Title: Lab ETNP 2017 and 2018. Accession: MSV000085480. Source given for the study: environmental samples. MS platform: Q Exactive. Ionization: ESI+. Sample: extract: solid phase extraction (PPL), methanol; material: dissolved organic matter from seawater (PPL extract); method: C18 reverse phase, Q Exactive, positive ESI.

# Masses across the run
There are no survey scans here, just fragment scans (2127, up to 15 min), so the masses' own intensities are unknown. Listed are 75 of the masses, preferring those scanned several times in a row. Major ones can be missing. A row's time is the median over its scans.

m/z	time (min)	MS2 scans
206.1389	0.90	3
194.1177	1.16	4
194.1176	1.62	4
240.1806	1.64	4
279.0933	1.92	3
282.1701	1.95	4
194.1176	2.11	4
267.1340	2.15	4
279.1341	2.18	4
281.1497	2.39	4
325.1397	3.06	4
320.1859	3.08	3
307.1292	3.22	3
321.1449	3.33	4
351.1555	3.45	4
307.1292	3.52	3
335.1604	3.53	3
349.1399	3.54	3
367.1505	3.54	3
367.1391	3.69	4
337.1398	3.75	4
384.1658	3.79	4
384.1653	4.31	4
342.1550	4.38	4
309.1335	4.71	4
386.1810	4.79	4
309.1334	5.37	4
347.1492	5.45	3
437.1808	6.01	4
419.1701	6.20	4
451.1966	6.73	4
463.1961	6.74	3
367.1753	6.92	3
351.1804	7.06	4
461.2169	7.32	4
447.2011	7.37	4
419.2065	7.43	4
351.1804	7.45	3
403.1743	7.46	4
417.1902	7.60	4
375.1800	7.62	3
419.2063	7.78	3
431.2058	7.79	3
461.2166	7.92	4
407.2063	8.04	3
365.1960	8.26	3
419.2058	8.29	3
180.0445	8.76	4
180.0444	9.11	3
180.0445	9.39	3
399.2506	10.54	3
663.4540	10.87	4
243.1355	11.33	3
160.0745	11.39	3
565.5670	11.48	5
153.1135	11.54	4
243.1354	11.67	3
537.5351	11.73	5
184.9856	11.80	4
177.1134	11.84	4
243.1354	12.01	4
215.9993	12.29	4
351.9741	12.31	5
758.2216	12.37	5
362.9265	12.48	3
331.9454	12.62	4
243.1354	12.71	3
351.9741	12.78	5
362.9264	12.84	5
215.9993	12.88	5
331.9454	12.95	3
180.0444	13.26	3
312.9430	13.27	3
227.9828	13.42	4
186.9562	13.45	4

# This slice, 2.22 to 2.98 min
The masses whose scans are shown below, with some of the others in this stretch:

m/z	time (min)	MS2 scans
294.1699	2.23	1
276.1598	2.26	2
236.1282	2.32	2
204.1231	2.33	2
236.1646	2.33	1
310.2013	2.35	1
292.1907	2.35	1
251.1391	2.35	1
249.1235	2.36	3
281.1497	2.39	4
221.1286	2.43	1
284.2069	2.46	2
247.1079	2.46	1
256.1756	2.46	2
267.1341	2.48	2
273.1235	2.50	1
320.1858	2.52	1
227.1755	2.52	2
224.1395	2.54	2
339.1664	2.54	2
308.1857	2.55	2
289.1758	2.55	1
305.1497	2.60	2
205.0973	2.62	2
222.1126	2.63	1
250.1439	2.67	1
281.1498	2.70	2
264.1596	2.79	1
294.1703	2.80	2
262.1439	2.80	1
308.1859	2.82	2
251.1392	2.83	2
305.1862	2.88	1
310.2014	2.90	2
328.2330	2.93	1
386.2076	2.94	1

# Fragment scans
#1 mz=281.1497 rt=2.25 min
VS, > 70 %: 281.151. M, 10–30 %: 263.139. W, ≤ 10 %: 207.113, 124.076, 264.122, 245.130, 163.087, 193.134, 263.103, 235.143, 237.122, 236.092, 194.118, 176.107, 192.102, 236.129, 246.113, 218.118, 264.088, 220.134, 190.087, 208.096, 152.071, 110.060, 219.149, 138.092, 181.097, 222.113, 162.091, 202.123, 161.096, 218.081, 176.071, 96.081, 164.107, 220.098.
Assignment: Ion formula C14H21N2O4+; adduct and structure open.
Peak formulas, by exact mass:
  96.081: C6H10N+ loss of C8H11NO4
  110.060: C6H8NO+ loss of C8H13NO3
  124.076: C7H10NO+ loss of C7H11NO3
  138.092: C8H12NO+ loss of C6H9NO3
  152.071: C8H10NO2+ loss of C6H11NO2
  161.096: C11H13O+ loss of C3H8N2O3
  162.091: C10H12NO+ loss of C4H9NO3
  163.087: C9H11N2O+ loss of C5H10O3
  164.107: C10H14NO+ loss of C4H7NO3
  176.071: C10H10NO2+ loss of C4H11NO2
  176.107: C11H14NO+ loss of C3H7NO3
  181.097: C9H13N2O2+ loss of C5H8O2
  190.087: C11H12NO2+ loss of C3H9NO2
  192.102: C11H14NO2+ loss of C3H7NO2
  193.134: C11H17N2O+ loss of C3H4O3
  194.118: C11H16NO2+ loss of C3H5NO2
  202.123: C13H16NO+ loss of CH5NO3
  207.113: C11H15N2O2+ loss of C3H6O2
  208.096: C11H14NO3+ loss of C3H7NO
  218.081: C12H12NO3+
  218.118: C13H16NO2+ loss of CH5NO2
  219.149: C13H19N2O+ loss of CH2O3
  220.098: C12H14NO3+ loss of C2H7NO
  220.134: C13H18NO2+ loss of CH3NO2
  222.113: C12H16NO3+ loss of C2H5NO
  235.143: C13H19N2O2+ loss of CH2O2
  236.092: C12H14NO4+ loss of C2H7N
  236.129: C13H18NO3+ loss of CH3NO
  246.113: C14H16NO3+ loss of H2O + NH3
  263.139: C14H19N2O3+ loss of H2O
  281.151: C14H21N2O4+ precursor

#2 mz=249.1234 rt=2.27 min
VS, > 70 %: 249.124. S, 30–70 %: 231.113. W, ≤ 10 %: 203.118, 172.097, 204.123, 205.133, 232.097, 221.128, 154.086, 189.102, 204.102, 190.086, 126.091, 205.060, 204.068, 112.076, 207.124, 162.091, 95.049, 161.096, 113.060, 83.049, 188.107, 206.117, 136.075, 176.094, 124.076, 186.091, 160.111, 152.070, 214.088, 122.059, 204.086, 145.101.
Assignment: Ion formula C13H17N2O3+; adduct and structure open.
Peak formulas, by exact mass:
  154.086: C8H12NO2+ loss of C5H5NO
  172.097: C8H14NO3+ loss of C5H3N
  189.102: C11H13N2O+ loss of C2H4O2
  190.086: C11H12NO2+ loss of C2H5NO
  203.118: C12H15N2O+ loss of CH2O2
  204.102: C12H14NO2+ loss of CH3NO
  205.133: C12H17N2O+ loss of CO2
  221.128: C12H17N2O2+ loss of CO
  231.113: C13H15N2O2+ loss of H2O
  232.097: C13H14NO3+ loss of NH3
  249.124: C13H17N2O3+ precursor

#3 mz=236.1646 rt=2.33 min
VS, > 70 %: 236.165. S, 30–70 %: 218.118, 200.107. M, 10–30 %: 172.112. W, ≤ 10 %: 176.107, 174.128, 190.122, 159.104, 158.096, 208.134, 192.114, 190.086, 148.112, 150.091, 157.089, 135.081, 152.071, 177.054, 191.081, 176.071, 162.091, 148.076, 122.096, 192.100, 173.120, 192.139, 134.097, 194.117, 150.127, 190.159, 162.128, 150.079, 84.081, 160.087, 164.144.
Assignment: Ion formula probably C14H22NO2+.

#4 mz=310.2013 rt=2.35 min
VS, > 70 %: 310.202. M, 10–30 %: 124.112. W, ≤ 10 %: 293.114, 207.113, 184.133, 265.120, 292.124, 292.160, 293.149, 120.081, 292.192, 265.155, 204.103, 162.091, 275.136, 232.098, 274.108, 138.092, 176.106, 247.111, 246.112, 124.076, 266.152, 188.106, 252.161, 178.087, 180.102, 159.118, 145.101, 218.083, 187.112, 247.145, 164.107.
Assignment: Ion formula C17H28NO4+; adduct and structure open.
Peak formulas, by exact mass:
  120.081: C8H10N+ loss of C9H18O4
  124.076: C7H10NO+ loss of C10H18O3
  124.112: C8H14N+ loss of C9H14O4
  138.092: C8H12NO+ loss of C9H16O3
  162.091: C10H12NO+ loss of C7H16O3
  176.106: C11H14NO+ loss of C6H14O3
  184.133: C10H18NO2+ loss of C7H10O2
  310.202: C17H28NO4+ precursor

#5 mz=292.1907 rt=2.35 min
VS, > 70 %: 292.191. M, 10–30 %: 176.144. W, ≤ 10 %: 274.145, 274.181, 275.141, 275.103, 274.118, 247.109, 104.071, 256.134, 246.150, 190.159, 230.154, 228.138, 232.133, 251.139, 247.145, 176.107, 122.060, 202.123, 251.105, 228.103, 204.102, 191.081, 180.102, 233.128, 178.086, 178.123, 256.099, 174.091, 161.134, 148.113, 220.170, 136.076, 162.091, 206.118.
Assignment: Ion formula C17H26NO3+; adduct and structure open.
Peak formulas, by exact mass:
  104.071: C4H10NO2+ loss of C13H16O
  122.060: C7H8NO+ loss of C10H18O2
  136.076: C8H10NO+ loss of C9H16O2
  148.113: C10H14N+ loss of C7H12O3
  162.091: C10H12NO+ loss of C7H14O2
  174.091: C11H12NO+ loss of C6H14O2
  176.107: C11H14NO+ loss of C6H12O2
  176.144: C12H18N+ loss of C5H8O3
  178.086: C10H12NO2+ loss of C7H14O
  178.123: C11H16NO+ loss of C6H10O2
  180.102: C10H14NO2+ loss of C7H12O
  190.159: C13H20N+ loss of C4H6O3
  202.123: C13H16NO+ loss of C4H10O2
  204.102: C12H14NO2+ loss of C5H12O
  206.118: C12H16NO2+ loss of C5H10O
  220.170: C14H22NO+ loss of C3H4O2
  228.138: C15H18NO+
  230.154: C15H20NO+ loss of C2H6O2
  232.133: C14H18NO2+ loss of C3H8O
  246.150: C15H20NO2+ loss of C2H6O
  274.181: C17H24NO2+ loss of H2O
  292.191: C17H26NO3+ precursor

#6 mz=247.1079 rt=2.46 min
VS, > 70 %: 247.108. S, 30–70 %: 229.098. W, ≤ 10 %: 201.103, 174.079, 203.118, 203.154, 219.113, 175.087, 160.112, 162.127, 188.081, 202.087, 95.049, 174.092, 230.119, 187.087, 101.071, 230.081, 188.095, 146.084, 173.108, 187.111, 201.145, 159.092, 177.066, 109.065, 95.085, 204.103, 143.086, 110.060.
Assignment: Ion formula C13H15N2O3+; adduct and structure open.
Peak formulas, by exact mass:
  174.079: C10H10N2O+•
  201.103: C12H13N2O+ loss of CH2O2
  203.118: C12H15N2O+ loss of CO2
  229.098: C13H13N2O2+ loss of H2O
  247.108: C13H15N2O3+ precursor

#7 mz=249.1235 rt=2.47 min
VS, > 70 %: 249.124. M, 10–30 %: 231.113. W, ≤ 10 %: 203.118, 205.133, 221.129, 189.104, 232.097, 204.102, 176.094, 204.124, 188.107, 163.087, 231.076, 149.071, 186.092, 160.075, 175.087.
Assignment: Likely calcium adduct ion: CaC9H23NO4+.

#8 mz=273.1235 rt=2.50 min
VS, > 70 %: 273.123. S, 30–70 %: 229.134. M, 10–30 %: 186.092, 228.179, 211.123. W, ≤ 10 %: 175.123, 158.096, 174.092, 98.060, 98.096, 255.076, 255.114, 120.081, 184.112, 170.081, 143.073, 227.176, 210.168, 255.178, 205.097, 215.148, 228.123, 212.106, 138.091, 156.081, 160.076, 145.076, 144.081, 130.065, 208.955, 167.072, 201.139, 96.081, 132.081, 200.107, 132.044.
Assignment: Ion formula C15H17N2O3+; adduct and structure open.
Peak formulas, by exact mass:
  98.060: C5H8NO+ loss of C10H9NO2
  98.096: C6H12N+ loss of C9H5NO3
  120.081: C8H10N+ loss of C7H7NO3
  158.096: C11H12N+ loss of C4H5NO3
  170.081: C8H12NO3+ loss of C7H5N
  174.092: C11H12NO+ loss of C4H5NO2
  175.123: C11H15N2+ loss of C4H2O3
  184.112: C13H14N+ loss of C2H3NO3
  186.092: C12H12NO+ loss of C3H5NO2
  211.123: C14H15N2+ loss of CH2O3
  229.134: C14H17N2O+ loss of CO2
  255.114: C15H15N2O2+ loss of H2O
  273.123: C15H17N2O3+ precursor

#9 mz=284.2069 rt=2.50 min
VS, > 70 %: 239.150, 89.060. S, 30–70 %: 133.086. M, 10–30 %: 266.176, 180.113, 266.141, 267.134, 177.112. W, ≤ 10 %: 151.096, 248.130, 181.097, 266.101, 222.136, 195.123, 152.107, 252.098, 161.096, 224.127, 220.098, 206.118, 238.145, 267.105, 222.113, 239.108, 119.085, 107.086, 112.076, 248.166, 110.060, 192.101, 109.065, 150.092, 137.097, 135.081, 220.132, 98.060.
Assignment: C12H30NO6+; most likely C12H26O6 as [M+NH4]+. No structure assigned. Class: Organooxygen compounds.
Peak formulas, by exact mass:
  89.060: C4H9O2+
  133.086: C6H13O3+
  151.096: C6H15O4+ loss of C6H15NO2
  152.107: C9H14NO+
  195.123: C8H19O5+ loss of C4H11NO
  239.150: C10H23O6+ loss of C2H7N
Possible structures for C12H26O6 [M+NH4]+ (probability):
  3,6,9,12,15-Pentaoxaheptadecan-1-ol, CCOCCOCCOCCOCCOCCO, p=41%
  something else, p=59%

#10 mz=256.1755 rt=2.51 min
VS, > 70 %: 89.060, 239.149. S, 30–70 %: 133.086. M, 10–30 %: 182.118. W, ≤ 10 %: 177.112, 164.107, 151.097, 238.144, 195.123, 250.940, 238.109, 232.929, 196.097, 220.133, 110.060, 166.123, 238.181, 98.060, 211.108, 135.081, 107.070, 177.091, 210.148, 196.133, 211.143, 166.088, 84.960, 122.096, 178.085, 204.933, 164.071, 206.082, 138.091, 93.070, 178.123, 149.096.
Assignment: Likely pentaethylene glycol, OCCOCCOCCOCCOCCO (C10H22O6, [M+NH4]+). Class: Organooxygen compounds.
Peak formulas, by exact mass:
  89.060: C4H9O2+ from *CCOCCO
  133.086: C6H13O3+ from *CCOCCOCCO
  151.097: C6H15O4+ from *OCCOCCOCCO
  177.112: C8H17O4+ from *CCOCCOCCOCCO
  239.149: C10H23O6+ loss of NH3
Possible structures for C10H22O6 [M+NH4]+ (probability):
  pentaethylene glycol, OCCOCCOCCOCCOCCO, p=88%
  something else, p=12%

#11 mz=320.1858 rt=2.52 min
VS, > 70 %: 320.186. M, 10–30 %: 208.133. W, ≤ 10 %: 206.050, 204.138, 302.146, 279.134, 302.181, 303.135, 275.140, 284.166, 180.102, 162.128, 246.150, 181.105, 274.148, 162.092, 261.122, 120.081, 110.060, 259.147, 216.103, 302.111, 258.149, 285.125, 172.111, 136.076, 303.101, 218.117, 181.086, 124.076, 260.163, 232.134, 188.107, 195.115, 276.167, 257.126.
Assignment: Ion formula probably C18H26NO4+.

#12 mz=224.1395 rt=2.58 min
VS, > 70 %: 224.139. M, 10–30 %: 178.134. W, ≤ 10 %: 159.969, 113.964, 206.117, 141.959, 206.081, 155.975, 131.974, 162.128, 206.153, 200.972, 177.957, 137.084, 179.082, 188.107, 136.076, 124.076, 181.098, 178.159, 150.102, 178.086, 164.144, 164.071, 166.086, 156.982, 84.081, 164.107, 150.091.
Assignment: Ion formula probably C11H18N3O2+. The call may need more than this one scan.

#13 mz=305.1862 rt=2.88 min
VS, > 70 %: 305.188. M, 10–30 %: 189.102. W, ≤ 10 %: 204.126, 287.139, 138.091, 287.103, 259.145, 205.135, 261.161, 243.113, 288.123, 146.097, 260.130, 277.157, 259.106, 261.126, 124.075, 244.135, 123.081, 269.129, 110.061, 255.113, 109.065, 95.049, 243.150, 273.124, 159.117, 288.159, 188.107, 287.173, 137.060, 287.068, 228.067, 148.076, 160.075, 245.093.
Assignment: Ion formula probably C17H25N2O3+. Another ion of the same compound would help confirm this.
Peak formulas, by exact mass:
  123.081: C8H11O+ loss of C9H14N2O2
  124.075: C7H10NO+ loss of C10H15NO2
  138.091: C8H12NO+ loss of C9H13NO2
  146.097: C10H12N+ loss of C7H13NO3
  189.102: C11H13N2O+ loss of C6H12O2
  204.126: C12H16N2O+•
  243.113: C14H15N2O2+
  259.145: C15H19N2O2+ loss of C2H6O
  261.161: C15H21N2O2+ loss of C2H4O
  305.188: C17H25N2O3+ precursor

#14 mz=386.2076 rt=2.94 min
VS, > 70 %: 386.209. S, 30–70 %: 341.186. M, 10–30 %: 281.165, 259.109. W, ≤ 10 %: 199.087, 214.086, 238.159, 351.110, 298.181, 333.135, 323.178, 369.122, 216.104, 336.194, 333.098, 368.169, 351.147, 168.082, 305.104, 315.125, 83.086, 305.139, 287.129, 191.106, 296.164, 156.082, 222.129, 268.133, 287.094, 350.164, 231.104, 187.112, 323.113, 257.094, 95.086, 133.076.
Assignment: C21H28N3O4+; most likely C21H27N3O4 as [M+H]+. No structure assigned.
Peak formulas, by exact mass:
  83.086: C6H11+
  156.082: C11H10N+
  191.106: C12H15O2+ loss of C9H13N3O2
  199.087: C12H11N2O+ loss of C9H17NO3
  214.086: C13H12NO2+ loss of C8H16N2O2
  238.159: C17H20N+ loss of C4H8N2O4
  259.109: C14H15N2O3+ loss of C7H13NO
  268.133: C17H18NO2+ loss of C4H10N2O2
  281.165: C18H21N2O+ loss of C3H7NO3
  287.129: C17H19O4+ loss of C4H9N3
  298.181: C19H24NO2+ loss of C2H4N2O2
  341.186: C20H25N2O3+ loss of CH3NO
  386.209: C21H28N3O4+ precursor

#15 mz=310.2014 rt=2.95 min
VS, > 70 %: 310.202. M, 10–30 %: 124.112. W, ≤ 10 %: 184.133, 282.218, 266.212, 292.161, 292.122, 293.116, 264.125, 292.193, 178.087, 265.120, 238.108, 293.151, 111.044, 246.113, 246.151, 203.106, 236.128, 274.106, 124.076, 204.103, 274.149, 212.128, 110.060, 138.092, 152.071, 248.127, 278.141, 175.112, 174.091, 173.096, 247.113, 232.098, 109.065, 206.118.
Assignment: Ion formula C17H28NO4+; adduct and structure open.
Peak formulas, by exact mass:
  111.044: C6H7O2+ loss of C11H21NO2
  124.112: C8H14N+ loss of C9H14O4
  178.087: C10H12NO2+ loss of C7H16O2
  184.133: C10H18NO2+ loss of C7H10O2
  238.108: C12H16NO4+ loss of C5H12
  266.212: C16H28NO2+ loss of CO2
  310.202: C17H28NO4+ precursor

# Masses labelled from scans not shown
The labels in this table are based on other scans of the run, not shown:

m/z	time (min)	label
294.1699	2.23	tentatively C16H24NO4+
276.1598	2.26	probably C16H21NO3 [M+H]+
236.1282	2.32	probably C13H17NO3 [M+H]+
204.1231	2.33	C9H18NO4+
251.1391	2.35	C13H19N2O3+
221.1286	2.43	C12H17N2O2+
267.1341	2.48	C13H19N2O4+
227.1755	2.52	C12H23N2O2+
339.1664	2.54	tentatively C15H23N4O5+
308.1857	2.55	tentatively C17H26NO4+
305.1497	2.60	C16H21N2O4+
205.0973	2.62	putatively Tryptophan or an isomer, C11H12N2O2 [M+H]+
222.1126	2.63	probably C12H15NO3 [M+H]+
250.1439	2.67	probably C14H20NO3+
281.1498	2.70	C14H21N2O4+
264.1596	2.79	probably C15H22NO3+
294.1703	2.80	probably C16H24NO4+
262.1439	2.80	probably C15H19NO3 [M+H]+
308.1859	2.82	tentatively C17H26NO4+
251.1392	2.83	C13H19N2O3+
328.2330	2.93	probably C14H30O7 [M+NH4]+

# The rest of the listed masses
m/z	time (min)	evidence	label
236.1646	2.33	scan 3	tentatively C14H22NO2+
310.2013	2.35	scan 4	C17H28NO4+
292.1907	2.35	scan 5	C17H26NO3+
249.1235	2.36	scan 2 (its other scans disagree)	C13H17N2O3+
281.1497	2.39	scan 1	C14H21N2O4+
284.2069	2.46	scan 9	probably C12H26O6 [M+NH4]+
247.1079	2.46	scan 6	C13H15N2O3+
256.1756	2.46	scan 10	likely pentaethylene glycol, C10H22O6 [M+NH4]+, usually a lab contaminant
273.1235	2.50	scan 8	C15H17N2O3+
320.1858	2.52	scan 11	tentatively C18H26NO4+
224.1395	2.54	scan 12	tentatively C11H18N3O2+
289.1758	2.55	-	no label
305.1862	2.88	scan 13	tentatively C17H25N2O3+
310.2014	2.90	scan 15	C17H28NO4+
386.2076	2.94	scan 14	probably C21H27N3O4 [M+H]+